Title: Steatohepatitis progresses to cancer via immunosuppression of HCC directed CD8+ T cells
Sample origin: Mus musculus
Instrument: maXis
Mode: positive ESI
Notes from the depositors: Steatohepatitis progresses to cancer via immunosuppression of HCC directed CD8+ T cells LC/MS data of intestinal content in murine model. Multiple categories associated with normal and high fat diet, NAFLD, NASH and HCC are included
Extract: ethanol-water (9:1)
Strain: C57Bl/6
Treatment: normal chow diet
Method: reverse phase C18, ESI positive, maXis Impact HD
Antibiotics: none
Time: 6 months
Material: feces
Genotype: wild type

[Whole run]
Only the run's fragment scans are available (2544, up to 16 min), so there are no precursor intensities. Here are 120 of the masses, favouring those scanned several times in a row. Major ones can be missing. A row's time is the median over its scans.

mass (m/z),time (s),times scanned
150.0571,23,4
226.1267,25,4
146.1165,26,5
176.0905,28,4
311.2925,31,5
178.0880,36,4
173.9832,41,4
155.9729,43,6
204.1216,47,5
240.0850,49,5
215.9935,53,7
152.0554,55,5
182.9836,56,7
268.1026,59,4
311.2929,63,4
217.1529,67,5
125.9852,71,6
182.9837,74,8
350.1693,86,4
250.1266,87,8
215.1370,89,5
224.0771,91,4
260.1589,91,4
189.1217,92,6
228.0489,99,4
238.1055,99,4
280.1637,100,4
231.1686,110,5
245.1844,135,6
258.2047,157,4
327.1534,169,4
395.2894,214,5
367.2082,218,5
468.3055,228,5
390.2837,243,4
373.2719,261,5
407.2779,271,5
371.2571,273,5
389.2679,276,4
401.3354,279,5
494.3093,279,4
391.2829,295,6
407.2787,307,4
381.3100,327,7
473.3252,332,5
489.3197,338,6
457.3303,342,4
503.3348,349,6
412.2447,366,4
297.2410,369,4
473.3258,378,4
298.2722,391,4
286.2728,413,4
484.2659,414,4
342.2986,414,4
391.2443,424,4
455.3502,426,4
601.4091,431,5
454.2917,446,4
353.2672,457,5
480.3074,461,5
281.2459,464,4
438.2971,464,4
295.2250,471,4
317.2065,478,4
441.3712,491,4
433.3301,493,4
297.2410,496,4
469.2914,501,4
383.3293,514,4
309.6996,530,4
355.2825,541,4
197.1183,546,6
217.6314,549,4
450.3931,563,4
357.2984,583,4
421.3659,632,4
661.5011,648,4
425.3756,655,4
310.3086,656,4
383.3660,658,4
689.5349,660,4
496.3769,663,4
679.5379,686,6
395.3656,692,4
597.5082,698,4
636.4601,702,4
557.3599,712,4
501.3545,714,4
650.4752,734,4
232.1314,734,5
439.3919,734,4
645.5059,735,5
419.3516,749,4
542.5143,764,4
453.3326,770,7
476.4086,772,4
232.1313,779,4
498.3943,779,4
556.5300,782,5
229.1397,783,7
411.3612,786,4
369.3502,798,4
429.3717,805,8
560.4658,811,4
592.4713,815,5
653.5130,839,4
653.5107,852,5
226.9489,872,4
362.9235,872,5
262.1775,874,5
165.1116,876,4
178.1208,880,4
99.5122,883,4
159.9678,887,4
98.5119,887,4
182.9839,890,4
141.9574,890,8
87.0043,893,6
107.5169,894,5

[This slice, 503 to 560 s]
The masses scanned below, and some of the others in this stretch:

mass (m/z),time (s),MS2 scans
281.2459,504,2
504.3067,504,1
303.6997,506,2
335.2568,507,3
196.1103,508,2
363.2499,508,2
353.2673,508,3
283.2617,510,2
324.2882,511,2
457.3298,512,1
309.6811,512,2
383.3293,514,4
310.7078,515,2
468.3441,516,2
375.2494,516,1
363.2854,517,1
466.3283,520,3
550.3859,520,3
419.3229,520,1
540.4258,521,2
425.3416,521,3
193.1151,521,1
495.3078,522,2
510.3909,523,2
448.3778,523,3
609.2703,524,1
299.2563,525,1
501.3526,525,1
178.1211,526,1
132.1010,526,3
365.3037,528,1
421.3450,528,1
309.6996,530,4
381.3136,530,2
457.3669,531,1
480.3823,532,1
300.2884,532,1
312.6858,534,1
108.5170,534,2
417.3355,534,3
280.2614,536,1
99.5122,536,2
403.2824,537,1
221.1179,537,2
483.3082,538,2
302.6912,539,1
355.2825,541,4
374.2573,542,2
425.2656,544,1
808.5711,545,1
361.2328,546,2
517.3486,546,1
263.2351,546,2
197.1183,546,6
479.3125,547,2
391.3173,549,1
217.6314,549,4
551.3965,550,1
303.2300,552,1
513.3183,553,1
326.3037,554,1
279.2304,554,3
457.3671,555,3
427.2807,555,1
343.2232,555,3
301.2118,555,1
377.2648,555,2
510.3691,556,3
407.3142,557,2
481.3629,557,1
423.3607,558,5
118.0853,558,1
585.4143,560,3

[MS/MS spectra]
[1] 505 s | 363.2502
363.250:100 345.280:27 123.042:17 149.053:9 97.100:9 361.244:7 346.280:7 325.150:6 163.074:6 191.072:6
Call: Tentative composition C22H35O4+. A better scan would help confirm this.

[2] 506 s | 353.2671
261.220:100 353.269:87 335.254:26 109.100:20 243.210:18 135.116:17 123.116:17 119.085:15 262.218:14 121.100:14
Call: A weak lead: MG 18:3, C21H36O4, [M+H]+.
Peak assignments:
- 353.269 C21H37O4+ precursor
- 335.254 C21H35O3+ (loss of H2O)
- 261.220 C18H29O+ (loss of C3H8O3)
- 243.210 C18H27+
- 135.116 C10H15+
- 123.116 C9H15+
- 121.100 C9H13+
- 119.085 C9H11+
- 109.100 C8H13+

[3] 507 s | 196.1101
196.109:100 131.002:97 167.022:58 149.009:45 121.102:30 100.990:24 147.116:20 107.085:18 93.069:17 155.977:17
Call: Fragments with one fitting formula: 147.116 C11H15+, 107.085 C8H11+, 93.069 C7H9+. No confident formula. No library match.

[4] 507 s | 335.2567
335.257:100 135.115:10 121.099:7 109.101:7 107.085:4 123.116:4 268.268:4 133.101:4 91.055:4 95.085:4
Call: Fragments with one fitting formula: 133.101 C10H13+, 123.116 C9H15+, 109.101 C8H13+, 107.085 C8H11+, 95.085 C7H11+. No confident formula. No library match.

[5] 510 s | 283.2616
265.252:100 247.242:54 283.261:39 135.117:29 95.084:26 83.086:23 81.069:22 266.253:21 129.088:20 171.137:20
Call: The ion is C18H35O2+. Possibly formed in the source.
Peak assignments:
- 283.261 C18H35O2+ precursor
- 265.252 C18H33O+ (loss of H2O)
- 247.242 C18H31+ (loss of 2 H2O)
- 171.137 C10H19O2+
- 135.117 C10H15+
- 95.084 C7H11+
- 83.086 C6H11+
- 81.069 C6H9+

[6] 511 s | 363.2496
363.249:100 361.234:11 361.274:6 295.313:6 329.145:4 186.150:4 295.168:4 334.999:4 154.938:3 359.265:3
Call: Tentative composition C20H36NaO4+. A better scan would help confirm this.

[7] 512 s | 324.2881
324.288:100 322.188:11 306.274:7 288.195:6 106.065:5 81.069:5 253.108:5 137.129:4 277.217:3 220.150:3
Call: Tentative composition C20H38NO2+.

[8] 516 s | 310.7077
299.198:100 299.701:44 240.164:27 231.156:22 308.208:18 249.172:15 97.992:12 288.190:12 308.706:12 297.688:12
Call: No confident formula. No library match.

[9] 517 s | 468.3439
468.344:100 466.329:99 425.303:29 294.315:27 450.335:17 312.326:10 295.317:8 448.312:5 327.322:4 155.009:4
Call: The ion is C23H51NO6P+.

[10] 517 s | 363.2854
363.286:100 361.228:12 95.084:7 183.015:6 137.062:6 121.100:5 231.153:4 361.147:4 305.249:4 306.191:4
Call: Tentative composition C23H39O3+. A better scan would help confirm this.

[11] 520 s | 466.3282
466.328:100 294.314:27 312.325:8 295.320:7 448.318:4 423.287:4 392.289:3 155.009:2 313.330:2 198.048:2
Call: C23H49NO6P+; most likely C23H48NO6P as [M+H]+. No structure assigned.
Peak assignments:
- 466.328 C23H49NO6P+ precursor
- 448.318 C23H47NO5P+ (loss of H2O)
- 423.287 C21H44O6P+ (loss of C2H5N)
- 392.289 C20H43NO4P+ (loss of C3H6O2)
- 312.325 C20H42NO+
- 294.314 C20H40N+
- 155.009 C3H8O5P+
Structure candidates for C23H48NO6P [M+H]+, most likely first:
- CCCCCCCCC=CCCCCCCCCNCCOP(=O)(O)OCC(O)CO (in silico) 9%
- other 91%

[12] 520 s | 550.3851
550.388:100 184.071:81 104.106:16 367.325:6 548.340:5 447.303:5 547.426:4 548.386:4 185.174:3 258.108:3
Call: Level 3: LPC 20:1 | C28H56NO7P | [M+H]+.
Peak assignments:
- 550.388 C28H57NO7P+ precursor
- 447.303 C27H44O3P+
- 184.071 C5H15NO4P+
- 104.106 C5H14NO+

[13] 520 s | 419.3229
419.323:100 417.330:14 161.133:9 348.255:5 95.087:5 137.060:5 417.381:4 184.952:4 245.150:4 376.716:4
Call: Tentative composition C23H44N2NaO3+. This ion alone may not settle the call.

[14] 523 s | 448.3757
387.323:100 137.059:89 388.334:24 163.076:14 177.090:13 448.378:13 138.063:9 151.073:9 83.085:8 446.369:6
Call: Tentative composition C28H50NO3+.
Peak assignments:
- 448.378 C28H50NO3+ precursor
- 388.334 C26H44O2+•
- 387.323 C26H43O2+ (loss of C2H7NO)
- 177.090 C11H13O2+
- 151.073 C9H11O2+
- 137.059 C8H9O2+
- 83.085 C6H11+

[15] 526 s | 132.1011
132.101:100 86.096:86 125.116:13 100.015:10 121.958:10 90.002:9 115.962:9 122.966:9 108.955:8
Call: C6H14NO2+; most likely C6H13NO2 as [M+H]+. No structure assigned.
Peak assignments:
- 132.101 C6H14NO2+ precursor
- 86.096 C5H12N+ (loss of CH2O2)
Structure candidates for C6H13NO2 [M+H]+, most likely first:
- Isoleucine, CCC(C)C(N)C(=O)O 18%
- Leucine, CC(C)CC(N)C(=O)O 4%
- other 78%

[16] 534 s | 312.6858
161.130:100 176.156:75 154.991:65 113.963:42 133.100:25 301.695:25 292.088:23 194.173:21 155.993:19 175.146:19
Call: No confident formula. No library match.

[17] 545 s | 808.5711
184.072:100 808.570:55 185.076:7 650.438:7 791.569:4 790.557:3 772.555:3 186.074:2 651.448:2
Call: C42H83NO11P+; most likely C42H82NO11P as [M+H]+. No structure assigned. Likely class: Glycerophospholipids.
Peak assignments:
- 808.570 C42H83NO11P+ precursor
- 184.072 C5H15NO4P+
Structure candidates for C42H82NO11P [M+H]+, most likely first:
- CCCCCCCCCCCCCCCC(=O)OCC(COP(=O)([O-])OCC[N+](C)(C)C)OC(=O)CCCCCCCC1OOC(CCCCCCCC)O1 44%
- other 56%

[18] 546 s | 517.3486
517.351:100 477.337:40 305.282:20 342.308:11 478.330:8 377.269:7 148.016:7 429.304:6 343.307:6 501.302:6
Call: No confident formula. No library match.

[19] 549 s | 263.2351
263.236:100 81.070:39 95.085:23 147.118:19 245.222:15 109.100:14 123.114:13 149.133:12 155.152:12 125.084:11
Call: The ion is C18H31O+.

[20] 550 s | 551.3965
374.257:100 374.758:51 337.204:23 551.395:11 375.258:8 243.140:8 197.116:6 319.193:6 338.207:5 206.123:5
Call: Tentative composition C31H56N2O4P+. This ion alone may not settle the call.

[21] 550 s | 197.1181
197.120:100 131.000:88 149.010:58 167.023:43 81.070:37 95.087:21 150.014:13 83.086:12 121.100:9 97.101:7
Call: Fragments with one fitting formula: 121.100 C9H13+, 97.101 C7H13+, 83.086 C6H11+, 81.070 C6H9+. No confident formula. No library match.

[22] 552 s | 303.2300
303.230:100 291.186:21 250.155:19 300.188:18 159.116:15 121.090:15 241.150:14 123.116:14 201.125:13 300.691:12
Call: Tentative composition C20H31O2+.

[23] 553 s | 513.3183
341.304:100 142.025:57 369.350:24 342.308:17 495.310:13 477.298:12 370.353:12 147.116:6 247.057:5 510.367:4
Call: A weak lead: LPG 18:0, C24H49O9P, [M+H]+.
Peak assignments:
- 341.304 C21H41O3+
- 147.116 C11H15+
- 142.025 C6H6O4+•

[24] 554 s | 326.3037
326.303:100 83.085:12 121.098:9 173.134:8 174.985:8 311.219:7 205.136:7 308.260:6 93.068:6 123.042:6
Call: The ion is C20H40NO2+.

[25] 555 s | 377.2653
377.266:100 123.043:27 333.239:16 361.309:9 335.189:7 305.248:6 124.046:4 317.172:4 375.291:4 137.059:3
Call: The ion is C21H38NaO4+. A better scan would help confirm this.

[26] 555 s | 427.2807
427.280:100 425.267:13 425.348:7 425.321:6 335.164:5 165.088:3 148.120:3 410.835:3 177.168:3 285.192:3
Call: Tentative composition C25H40NaO4+. This ion alone may not settle the call.

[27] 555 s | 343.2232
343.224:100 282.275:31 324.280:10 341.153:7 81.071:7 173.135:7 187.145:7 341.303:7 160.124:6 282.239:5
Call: Tentative composition C22H31O3+. A better scan would help confirm this.

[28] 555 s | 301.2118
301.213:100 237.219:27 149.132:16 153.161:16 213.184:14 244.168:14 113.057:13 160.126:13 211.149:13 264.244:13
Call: The ion is C18H30NaO2+. This ion alone may not settle the call.

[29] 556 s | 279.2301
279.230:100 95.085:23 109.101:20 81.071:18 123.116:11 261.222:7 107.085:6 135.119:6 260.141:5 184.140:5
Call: The ion is C18H31O2+.

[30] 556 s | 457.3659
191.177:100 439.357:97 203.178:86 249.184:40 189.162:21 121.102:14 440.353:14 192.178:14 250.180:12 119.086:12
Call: [M+H]+ of C30H48O3; a weak lead is Oleanolic acid, CC1(C)CCC2(C(=O)O)CCC3(C)C(=CCC4C5(C)CCC(O)C(C)(C)C5CCC43C)C2C1 or something close to it.
Peak assignments:
- 439.357 C30H47O2+ (loss of H2O)
- 249.184 C16H25O2+
- 203.178 C15H23+
- 191.177 C14H23+
- 189.162 C14H21+
- 119.086 C9H11+
Structure candidates for C30H48O3 [M+H]+, most likely first:
- Oleanolic acid, CC1(C)CCC2(C(=O)O)CCC3(C)C(=CCC4C5(C)CCC(O)C(C)(C)C5CCC43C)C2C1 20%
- Ursolic acid, CC1CCC2(C(=O)O)CCC3(C)C(=CCC4C5(C)CCC(O)C(C)(C)C5CCC43C)C2C1C 12%
- Katonic acid, CC1(C(=O)O)CCC2(C)CCC3(C)C(=CCC4C5(C)CCC(O)C(C)(C)C5CCC43C)C2C1 7%
- Ursolic acid (Malol), CC1CC(C(=O)O)C2CCC3(C)C(=CCC4C5(C)CCC(O)C(C)(C)C5CCC43C)C2C1C 5%
- Oleanolic Acid (Caryophyllin), CC1(C)CC(C(=O)O)C2CCC3(C)C(=CCC4C5(C)CCC(O)C(C)(C)C5CCC43C)C2C1 5%
- other 51%

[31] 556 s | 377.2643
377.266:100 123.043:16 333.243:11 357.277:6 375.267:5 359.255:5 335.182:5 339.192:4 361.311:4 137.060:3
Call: The ion is C21H38NaO4+. A better scan would help confirm this.

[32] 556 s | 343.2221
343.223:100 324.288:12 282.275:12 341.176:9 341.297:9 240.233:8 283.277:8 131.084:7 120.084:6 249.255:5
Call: Fragments with one fitting formula: 131.084 C10H11+. No confident formula. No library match.

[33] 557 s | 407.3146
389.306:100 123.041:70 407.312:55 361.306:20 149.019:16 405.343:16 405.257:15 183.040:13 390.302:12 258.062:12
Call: The ion is C25H43O4+. A better scan would help confirm this.

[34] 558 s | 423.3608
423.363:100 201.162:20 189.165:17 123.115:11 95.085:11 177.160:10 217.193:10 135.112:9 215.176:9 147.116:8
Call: The ion is C30H47O+.

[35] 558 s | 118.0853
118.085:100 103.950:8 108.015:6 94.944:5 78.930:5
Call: Tentative composition C5H12NO2+.

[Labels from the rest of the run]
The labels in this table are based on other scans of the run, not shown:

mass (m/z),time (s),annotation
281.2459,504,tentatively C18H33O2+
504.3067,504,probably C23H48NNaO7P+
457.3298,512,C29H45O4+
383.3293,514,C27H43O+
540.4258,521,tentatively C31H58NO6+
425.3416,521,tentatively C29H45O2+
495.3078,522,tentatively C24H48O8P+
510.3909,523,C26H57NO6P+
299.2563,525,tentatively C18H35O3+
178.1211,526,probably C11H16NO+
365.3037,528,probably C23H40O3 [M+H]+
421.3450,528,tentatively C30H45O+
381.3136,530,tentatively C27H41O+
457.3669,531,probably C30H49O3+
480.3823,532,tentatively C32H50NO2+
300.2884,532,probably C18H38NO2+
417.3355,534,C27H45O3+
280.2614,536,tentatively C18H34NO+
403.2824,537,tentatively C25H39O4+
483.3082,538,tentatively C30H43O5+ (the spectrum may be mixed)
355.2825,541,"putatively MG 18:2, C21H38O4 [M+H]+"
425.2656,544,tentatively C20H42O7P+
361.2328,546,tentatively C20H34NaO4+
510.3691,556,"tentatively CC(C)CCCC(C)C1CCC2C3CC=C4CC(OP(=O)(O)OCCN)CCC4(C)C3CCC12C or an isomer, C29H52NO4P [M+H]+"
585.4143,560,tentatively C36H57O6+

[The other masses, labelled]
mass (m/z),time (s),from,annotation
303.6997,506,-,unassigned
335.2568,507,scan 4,unassigned
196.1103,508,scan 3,unassigned
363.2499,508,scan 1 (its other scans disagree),tentatively C22H35O4+
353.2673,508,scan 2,"tentatively MG 18:3, C21H36O4 [M+H]+"
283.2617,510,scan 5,C18H35O2+
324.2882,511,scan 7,tentatively C20H38NO2+
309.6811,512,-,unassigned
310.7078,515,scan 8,unassigned
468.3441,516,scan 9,probably C23H51NO6P+
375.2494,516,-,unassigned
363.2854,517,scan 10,tentatively C23H39O3+
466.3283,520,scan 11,probably C23H48NO6P [M+H]+
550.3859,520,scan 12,"LPC 20:1, C28H56NO7P [M+H]+"
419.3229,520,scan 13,tentatively C23H44N2NaO3+
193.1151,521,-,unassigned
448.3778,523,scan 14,tentatively C28H50NO3+
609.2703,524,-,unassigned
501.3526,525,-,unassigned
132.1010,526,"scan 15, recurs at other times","probably C6H13NO2 [M+H]+ (perhaps background, or a peak's tail)"
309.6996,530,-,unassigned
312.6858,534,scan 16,unassigned
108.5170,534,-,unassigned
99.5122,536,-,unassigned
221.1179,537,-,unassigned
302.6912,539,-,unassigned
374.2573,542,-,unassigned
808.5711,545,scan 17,probably C42H82NO11P [M+H]+
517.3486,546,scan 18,unassigned
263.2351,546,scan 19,probably C18H31O+
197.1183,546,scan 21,unassigned
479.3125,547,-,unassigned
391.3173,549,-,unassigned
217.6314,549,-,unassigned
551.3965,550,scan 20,tentatively C31H56N2O4P+
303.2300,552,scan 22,tentatively C20H31O2+
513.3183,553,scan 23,"tentatively LPG 18:0, C24H49O9P [M+H]+"
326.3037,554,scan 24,probably C20H40NO2+
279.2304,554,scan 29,probably C18H31O2+
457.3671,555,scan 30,"tentatively Oleanolic acid or an isomer, C30H48O3 [M+H]+"
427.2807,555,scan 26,tentatively C25H40NaO4+
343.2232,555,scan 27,tentatively C22H31O3+
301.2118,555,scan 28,probably C18H30NaO2+
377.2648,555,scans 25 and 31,probably C21H38NaO4+
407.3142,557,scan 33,probably C25H43O4+
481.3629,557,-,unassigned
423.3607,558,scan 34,probably C30H47O+
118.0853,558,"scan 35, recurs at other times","tentatively C5H12NO2+ (perhaps background, or a peak's tail)"